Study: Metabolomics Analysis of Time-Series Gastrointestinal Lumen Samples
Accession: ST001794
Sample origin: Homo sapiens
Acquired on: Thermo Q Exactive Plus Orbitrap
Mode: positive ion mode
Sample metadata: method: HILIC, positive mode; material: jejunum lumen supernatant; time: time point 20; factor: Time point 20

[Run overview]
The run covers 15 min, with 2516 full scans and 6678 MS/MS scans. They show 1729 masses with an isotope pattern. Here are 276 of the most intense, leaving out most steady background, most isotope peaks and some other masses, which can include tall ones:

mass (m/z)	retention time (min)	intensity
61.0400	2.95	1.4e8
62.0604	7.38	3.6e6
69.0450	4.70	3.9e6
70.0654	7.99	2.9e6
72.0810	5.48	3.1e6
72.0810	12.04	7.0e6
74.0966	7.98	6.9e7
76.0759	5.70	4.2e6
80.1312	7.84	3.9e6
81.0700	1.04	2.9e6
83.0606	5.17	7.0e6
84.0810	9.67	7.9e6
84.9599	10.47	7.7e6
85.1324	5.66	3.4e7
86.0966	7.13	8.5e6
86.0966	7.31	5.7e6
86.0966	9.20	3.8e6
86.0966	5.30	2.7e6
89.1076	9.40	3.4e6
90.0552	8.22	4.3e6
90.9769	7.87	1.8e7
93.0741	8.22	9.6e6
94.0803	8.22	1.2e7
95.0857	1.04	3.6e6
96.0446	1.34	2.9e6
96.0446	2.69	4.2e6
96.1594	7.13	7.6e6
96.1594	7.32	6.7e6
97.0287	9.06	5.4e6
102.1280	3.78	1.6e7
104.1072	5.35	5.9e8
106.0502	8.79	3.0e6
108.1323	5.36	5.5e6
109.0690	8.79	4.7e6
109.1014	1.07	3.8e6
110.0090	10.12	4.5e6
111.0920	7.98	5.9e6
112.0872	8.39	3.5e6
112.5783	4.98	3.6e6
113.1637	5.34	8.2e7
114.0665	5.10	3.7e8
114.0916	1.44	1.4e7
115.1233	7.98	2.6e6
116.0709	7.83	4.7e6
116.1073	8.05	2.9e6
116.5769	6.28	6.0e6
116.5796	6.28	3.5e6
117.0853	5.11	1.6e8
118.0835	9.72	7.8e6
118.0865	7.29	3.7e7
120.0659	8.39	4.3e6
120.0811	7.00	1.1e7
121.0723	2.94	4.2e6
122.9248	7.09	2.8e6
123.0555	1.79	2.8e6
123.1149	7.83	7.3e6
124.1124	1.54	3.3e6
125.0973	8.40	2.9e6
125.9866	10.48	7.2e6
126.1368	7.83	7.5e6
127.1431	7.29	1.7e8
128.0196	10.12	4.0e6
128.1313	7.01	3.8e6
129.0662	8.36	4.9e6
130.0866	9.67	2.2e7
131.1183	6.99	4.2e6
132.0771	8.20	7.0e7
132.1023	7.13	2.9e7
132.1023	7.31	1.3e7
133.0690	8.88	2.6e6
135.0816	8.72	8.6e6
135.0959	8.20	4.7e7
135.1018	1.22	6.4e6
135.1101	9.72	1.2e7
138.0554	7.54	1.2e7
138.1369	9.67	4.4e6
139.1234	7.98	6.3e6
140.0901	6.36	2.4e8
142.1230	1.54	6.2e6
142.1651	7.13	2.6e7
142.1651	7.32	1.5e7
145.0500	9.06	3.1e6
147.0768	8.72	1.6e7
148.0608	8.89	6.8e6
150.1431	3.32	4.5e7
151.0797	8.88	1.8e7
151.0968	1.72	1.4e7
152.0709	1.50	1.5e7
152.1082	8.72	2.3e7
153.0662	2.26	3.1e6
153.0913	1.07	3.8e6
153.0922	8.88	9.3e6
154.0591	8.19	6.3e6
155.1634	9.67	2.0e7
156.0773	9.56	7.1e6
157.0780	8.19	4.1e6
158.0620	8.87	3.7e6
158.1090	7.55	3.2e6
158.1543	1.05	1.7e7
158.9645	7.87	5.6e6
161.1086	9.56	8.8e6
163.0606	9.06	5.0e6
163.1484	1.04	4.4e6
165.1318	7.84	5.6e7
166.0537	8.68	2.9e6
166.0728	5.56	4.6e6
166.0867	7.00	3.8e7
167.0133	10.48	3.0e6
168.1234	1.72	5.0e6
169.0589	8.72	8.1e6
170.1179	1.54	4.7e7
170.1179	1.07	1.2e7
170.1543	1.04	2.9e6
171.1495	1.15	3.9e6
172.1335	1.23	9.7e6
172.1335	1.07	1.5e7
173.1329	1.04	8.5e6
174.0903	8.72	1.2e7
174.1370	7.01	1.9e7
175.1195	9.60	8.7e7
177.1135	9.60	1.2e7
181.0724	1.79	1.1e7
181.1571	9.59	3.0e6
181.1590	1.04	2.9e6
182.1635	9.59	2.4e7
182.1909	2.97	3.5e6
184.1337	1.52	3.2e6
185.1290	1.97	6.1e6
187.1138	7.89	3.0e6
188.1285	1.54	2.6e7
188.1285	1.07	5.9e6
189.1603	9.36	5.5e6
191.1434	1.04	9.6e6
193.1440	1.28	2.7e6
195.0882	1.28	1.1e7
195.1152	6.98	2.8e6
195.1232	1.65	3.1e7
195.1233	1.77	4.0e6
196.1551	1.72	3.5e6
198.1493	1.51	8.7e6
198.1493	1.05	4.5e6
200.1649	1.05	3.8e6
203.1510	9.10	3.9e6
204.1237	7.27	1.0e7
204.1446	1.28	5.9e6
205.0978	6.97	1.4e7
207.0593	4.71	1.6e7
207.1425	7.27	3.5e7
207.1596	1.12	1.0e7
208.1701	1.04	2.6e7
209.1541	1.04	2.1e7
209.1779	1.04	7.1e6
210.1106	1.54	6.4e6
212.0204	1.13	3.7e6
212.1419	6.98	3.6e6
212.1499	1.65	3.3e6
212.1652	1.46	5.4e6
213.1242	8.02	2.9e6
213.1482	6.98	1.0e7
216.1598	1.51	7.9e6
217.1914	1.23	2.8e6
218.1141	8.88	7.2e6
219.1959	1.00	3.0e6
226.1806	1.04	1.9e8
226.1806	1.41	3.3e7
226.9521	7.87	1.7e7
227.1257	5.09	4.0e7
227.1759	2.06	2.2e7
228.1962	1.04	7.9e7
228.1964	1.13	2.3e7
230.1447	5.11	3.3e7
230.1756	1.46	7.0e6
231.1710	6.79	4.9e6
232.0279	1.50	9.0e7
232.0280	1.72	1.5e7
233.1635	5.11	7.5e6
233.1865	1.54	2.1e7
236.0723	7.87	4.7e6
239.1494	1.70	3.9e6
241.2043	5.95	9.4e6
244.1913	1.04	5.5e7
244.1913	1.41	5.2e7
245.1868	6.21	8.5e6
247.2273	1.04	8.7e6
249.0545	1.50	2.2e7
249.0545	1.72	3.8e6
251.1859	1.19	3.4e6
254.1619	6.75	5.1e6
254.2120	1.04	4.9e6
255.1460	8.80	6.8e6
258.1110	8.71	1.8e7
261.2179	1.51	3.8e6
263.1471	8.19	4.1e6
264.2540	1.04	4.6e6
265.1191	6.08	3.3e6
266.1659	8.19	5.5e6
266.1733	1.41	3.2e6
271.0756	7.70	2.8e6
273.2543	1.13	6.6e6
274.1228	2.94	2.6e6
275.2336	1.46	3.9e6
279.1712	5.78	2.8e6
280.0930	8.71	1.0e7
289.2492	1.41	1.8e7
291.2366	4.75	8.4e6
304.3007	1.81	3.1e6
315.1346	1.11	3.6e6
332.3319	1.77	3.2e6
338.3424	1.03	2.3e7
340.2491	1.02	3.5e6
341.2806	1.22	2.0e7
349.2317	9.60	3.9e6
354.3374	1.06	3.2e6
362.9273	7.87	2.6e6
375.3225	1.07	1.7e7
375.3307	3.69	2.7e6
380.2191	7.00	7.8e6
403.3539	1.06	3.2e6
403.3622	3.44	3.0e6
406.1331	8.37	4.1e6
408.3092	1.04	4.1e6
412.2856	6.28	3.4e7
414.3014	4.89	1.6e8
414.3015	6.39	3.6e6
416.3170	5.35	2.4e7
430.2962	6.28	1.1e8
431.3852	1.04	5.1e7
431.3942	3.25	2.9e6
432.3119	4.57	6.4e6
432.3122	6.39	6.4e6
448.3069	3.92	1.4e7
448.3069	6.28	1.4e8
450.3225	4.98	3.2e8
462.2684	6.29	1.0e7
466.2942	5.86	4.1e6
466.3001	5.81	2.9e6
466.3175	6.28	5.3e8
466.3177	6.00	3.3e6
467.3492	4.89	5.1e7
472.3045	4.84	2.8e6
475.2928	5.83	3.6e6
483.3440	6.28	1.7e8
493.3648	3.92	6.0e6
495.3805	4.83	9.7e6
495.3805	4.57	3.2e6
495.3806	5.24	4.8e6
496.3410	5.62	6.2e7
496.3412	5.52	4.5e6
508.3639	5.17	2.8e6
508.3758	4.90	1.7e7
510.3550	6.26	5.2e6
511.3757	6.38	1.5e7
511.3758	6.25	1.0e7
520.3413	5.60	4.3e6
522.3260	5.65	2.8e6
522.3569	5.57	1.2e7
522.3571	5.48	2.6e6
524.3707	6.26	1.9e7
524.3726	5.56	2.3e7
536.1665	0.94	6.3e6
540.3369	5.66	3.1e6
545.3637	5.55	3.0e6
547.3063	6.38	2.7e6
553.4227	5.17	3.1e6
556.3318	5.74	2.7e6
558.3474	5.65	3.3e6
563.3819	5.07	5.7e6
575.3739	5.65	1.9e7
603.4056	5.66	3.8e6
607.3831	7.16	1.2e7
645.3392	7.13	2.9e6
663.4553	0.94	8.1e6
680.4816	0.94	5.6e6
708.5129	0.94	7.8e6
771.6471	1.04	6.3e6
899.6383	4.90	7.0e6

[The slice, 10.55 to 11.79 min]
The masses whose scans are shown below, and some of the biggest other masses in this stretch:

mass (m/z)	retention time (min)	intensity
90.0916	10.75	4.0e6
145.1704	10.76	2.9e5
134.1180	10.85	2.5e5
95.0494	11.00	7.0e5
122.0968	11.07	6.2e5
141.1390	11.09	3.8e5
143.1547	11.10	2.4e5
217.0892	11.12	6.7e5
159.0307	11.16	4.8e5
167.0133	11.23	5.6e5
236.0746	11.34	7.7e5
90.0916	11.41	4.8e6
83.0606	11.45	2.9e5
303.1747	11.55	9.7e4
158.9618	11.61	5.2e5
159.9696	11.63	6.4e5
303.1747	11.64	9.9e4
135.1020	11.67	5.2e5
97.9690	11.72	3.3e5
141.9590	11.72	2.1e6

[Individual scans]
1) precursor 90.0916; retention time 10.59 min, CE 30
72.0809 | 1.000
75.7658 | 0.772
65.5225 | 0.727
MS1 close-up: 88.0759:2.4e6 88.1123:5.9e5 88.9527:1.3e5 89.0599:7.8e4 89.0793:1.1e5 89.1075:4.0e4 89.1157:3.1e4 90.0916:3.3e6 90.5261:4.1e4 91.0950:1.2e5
The ion is C4H12NO+. A better scan would help confirm this. Some main peaks are unassigned, so the spectrum may be mixed.

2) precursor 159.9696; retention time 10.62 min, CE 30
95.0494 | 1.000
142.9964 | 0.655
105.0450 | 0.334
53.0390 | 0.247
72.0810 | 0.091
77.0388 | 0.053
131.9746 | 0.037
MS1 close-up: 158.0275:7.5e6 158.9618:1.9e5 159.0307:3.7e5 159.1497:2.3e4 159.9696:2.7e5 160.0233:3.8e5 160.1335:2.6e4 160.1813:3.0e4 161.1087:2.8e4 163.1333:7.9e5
No confident match or formula. The spectrum may be mixed.

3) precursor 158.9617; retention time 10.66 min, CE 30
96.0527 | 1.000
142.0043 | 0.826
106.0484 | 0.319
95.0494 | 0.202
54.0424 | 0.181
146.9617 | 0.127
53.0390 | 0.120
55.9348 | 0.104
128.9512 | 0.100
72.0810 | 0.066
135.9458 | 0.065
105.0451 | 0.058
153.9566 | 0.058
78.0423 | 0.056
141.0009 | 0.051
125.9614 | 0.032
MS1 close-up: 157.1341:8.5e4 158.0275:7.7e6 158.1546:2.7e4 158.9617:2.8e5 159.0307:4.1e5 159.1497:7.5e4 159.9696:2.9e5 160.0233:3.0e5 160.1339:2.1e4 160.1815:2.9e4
Unknown. The spectrum may be mixed.

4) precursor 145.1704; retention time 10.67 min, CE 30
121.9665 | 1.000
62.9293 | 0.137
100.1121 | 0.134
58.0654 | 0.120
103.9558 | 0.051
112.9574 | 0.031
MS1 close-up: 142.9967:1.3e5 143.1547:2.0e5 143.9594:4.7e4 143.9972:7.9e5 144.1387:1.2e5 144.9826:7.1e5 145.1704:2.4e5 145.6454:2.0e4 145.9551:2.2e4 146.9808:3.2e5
Tentative composition C8H21N2+. Some main peaks are unassigned, so the spectrum may be mixed. The spectrum may be mixed.

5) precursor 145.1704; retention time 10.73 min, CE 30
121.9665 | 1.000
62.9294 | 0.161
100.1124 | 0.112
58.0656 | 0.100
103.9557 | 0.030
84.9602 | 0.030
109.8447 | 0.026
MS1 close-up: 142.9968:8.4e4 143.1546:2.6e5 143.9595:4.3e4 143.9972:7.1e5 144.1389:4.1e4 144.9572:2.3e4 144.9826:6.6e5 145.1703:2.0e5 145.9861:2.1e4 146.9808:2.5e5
Tentative composition C8H21N2+. Some main peaks are unassigned, so the spectrum may be mixed. The spectrum may be mixed.

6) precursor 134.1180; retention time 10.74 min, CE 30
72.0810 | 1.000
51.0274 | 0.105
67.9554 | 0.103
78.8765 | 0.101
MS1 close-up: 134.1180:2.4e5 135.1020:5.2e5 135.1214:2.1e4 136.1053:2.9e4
C6H16NO2+; most likely C6H15NO2 as [M+H]+. No structure assigned.
Peak formulas, by exact mass:
72.0810: C4H10N+
Candidates for C6H15NO2 [M+H]+, with the chance of each:
19% 2-(2-(Dimethylamino)ethoxy)ethanol, CN(C)CCOCCO
4% 2-(3-amino-2-methylpropoxy)ethanol, CC(CN)COCCO
77% other

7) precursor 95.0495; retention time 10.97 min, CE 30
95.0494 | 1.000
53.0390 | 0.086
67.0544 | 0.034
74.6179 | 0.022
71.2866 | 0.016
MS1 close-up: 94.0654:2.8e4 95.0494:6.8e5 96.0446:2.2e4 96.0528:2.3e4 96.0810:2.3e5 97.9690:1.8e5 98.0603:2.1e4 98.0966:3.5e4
C6H7O+; most likely C6H6O as [M+H]+. No structure assigned.
Peak formulas, by exact mass:
53.0390: C4H5+
67.0544: C5H7+
95.0494: C6H7O+ (precursor)
Candidates for C6H6O [M+H]+, with the chance of each:
41% Phenol, Oc1ccccc1
4% bicyclo[2.2.0]hex-5-en-2-one, O=C1CC2C=CC12
55% other

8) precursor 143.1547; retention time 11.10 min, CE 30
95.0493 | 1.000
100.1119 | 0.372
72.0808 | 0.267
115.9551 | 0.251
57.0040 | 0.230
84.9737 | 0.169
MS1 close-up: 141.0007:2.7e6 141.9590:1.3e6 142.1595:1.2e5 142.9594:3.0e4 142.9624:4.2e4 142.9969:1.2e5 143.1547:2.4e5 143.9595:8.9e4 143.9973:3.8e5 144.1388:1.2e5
Tentative composition C8H19N2+. Some main peaks are unassigned, so the spectrum may be mixed.

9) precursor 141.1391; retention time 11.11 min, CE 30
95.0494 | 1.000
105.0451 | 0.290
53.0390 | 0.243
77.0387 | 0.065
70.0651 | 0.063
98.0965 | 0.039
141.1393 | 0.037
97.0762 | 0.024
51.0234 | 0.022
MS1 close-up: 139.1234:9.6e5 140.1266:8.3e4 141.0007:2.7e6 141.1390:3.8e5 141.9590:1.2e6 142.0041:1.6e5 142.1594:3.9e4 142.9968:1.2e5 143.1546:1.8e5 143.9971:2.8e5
C8H17N2+; most likely C8H16N2 as [M+H]+. No structure assigned. Some main peaks are unassigned, so the spectrum may be mixed. The spectrum may be mixed.

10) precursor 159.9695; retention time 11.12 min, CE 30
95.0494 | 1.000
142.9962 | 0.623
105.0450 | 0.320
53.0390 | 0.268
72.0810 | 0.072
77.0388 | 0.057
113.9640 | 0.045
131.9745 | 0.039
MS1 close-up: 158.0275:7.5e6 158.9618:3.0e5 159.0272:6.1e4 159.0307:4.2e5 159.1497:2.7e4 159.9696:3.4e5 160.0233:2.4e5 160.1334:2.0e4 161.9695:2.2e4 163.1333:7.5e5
Not annotated.

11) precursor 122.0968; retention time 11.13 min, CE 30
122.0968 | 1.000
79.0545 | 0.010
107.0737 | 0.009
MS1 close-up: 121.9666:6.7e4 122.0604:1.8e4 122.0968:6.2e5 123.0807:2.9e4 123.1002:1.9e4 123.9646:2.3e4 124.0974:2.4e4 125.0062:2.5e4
C8H12N+; most likely C8H11N as [M+H]+. No structure assigned. A better scan would help confirm this.
Peak formulas, by exact mass:
79.0545: C6H7+
107.0737: C7H9N+•
122.0968: C8H12N+ (precursor)
Candidates for C8H11N [M+H]+, with the chance of each:
29% 5-Ethyl-2-methylpyridine, CCc1ccc(C)nc1
11% 2,4,6-Trimethylpyridine, Cc1cc(C)nc(C)c1
10% 4-ethylaniline, CCc1ccc(N)cc1
50% other

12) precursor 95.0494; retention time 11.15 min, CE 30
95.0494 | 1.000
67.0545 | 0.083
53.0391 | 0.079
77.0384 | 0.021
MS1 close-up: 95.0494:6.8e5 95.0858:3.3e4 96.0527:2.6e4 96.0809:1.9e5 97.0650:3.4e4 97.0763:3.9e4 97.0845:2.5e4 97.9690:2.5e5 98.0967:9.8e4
C6H7O+; most likely C6H6O as [M+H]+. No structure assigned.
Peak formulas, by exact mass:
53.0391: C4H5+
67.0545: C5H7+
77.0384: C6H5+
95.0494: C6H7O+ (precursor)
Candidates for C6H6O [M+H]+, with the chance of each:
43% Phenol, Oc1ccccc1
57% other

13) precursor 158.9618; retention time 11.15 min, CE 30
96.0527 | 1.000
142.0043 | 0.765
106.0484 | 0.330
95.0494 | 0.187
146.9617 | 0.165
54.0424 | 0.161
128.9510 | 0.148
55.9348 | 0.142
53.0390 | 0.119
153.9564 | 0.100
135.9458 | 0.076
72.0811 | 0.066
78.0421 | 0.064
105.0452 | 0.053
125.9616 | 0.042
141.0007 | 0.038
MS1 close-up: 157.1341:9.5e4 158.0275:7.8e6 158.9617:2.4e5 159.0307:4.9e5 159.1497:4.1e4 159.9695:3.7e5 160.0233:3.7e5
No confident match or formula. The spectrum may be mixed.

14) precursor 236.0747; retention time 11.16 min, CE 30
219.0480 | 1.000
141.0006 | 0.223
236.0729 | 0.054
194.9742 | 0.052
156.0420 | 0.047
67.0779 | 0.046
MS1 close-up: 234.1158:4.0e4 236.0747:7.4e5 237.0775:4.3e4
[M+NH4]+ of C12H10O2S, probably Diphenylsulfone, O=S(=O)(c1ccccc1)c1ccccc1. Likely class: Benzene and substituted derivatives. A better scan would help confirm this.
Peak formulas, by exact mass:
141.0006: C6H5O2S+
219.0480: C12H11O2S+
236.0729: C12H14NO2S+ (precursor)
Candidates for C12H10O2S [M+NH4]+, with the chance of each:
89% Diphenylsulfone, O=S(=O)(c1ccccc1)c1ccccc1
11% other

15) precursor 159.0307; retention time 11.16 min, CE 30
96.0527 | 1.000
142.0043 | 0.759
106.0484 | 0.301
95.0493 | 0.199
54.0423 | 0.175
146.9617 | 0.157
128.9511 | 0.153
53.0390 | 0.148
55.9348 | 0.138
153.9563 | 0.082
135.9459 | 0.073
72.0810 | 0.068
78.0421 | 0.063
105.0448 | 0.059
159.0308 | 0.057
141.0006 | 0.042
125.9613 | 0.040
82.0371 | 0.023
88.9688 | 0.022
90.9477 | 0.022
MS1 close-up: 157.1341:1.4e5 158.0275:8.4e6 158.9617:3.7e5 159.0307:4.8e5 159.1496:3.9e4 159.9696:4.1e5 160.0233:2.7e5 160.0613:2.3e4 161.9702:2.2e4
Precursor loses NH3 to 142.0043. Fragments with one fitting formula: 95.0493 C6H7O+, 53.0390 C4H5+.

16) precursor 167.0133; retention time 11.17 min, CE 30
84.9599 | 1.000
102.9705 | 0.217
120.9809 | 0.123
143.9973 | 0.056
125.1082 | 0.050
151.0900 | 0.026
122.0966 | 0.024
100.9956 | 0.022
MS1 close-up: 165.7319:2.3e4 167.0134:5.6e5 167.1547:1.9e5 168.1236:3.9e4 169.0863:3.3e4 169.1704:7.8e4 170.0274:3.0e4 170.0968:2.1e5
Reads as inorganic or metal-containing ion.

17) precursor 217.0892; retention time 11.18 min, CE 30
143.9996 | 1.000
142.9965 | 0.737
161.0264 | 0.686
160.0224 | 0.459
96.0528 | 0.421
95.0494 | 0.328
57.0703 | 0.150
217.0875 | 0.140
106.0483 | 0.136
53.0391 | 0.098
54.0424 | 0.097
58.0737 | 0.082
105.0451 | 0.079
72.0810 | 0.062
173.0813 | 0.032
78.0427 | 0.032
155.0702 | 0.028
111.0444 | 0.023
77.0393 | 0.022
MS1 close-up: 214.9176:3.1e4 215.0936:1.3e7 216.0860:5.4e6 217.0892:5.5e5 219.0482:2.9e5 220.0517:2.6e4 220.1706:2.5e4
Likely magnesium adduct ion: MgC4H16N3O4Na+.

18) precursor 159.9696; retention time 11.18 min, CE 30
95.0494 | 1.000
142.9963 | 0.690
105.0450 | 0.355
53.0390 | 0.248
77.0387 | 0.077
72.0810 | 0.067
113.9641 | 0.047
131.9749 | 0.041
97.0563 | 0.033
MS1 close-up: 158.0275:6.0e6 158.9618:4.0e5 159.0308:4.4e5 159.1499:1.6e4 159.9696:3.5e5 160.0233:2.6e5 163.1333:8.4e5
No annotation.

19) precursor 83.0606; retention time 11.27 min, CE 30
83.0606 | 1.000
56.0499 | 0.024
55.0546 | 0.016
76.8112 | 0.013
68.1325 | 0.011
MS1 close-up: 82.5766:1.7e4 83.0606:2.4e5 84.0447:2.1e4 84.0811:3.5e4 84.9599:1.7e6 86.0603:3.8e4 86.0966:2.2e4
C4H7N2+; most likely C4H6N2 as [M+H]+. No structure assigned.

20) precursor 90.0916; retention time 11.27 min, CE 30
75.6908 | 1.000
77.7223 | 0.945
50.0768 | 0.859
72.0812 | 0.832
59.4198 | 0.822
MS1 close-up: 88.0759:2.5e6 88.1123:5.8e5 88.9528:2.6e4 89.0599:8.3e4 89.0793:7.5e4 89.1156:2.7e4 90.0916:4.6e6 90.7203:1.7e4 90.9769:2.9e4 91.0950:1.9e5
The ion is C4H12NO+. A better scan would help confirm this. Some main peaks are unassigned, so the spectrum may be mixed.

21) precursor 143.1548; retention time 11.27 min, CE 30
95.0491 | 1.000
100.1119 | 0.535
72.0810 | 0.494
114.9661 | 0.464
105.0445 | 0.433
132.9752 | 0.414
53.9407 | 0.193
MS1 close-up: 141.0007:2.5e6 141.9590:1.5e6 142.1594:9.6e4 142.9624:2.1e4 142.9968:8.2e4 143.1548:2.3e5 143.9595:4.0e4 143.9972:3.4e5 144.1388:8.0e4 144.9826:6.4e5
Tentative composition C8H19N2+. Some main peaks are unassigned, so the spectrum may be mixed.

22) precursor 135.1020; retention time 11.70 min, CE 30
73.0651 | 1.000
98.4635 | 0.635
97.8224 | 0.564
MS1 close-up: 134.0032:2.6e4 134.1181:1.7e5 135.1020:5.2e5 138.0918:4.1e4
The ion is C6H15O3+. A better scan would help confirm this. Some main peaks are unassigned, so the spectrum may be mixed.

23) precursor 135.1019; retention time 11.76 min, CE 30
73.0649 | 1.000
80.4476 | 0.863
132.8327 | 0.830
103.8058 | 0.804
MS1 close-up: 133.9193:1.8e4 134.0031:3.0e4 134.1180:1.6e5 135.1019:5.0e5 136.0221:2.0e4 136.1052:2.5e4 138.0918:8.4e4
The ion is C6H15O3+. A better scan would help confirm this. Some main peaks are unassigned, so the spectrum may be mixed.

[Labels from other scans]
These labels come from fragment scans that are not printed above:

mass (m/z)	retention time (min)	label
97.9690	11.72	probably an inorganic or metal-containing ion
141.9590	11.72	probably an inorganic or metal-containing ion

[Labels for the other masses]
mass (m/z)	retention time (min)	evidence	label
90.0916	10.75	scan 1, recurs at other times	probably C4H12NO+ (the spectrum may be mixed) (perhaps background, or a peak's tail)
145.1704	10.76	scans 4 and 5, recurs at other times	tentatively C8H21N2+ (the spectrum may be mixed) (perhaps background, or a peak's tail)
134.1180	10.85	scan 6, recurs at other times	probably C6H15NO2 [M+H]+ (perhaps background, or a peak's tail)
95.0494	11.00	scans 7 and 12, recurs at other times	probably C6H6O [M+H]+ (perhaps background, or a peak's tail)
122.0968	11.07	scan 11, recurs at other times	probably C8H11N [M+H]+ (perhaps background, or a peak's tail)
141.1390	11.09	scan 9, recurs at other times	probably C8H16N2 [M+H]+ (the spectrum may be mixed) (perhaps background, or a peak's tail)
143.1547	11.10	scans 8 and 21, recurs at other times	tentatively C8H19N2+ (the spectrum may be mixed) (perhaps background, or a peak's tail)
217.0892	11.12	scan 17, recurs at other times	probably a magnesium adduct ion (perhaps background, or a peak's tail)
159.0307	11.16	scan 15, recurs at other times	not assigned (perhaps background, or a peak's tail)
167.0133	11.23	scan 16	probably an inorganic or metal-containing ion
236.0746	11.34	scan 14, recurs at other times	likely Diphenylsulfone, C12H10O2S [M+NH4]+, usually a lab contaminant (perhaps background, or a peak's tail)
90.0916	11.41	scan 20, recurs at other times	probably C4H12NO+ (the spectrum may be mixed) (perhaps background, or a peak's tail)
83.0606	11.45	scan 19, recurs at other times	probably C4H6N2 [M+H]+ (perhaps background, or a peak's tail)
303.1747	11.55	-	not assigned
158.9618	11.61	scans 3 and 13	not assigned
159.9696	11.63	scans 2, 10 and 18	not assigned
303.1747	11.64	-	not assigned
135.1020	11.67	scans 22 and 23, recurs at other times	probably C6H15O3+ (the spectrum may be mixed) (perhaps background, or a peak's tail)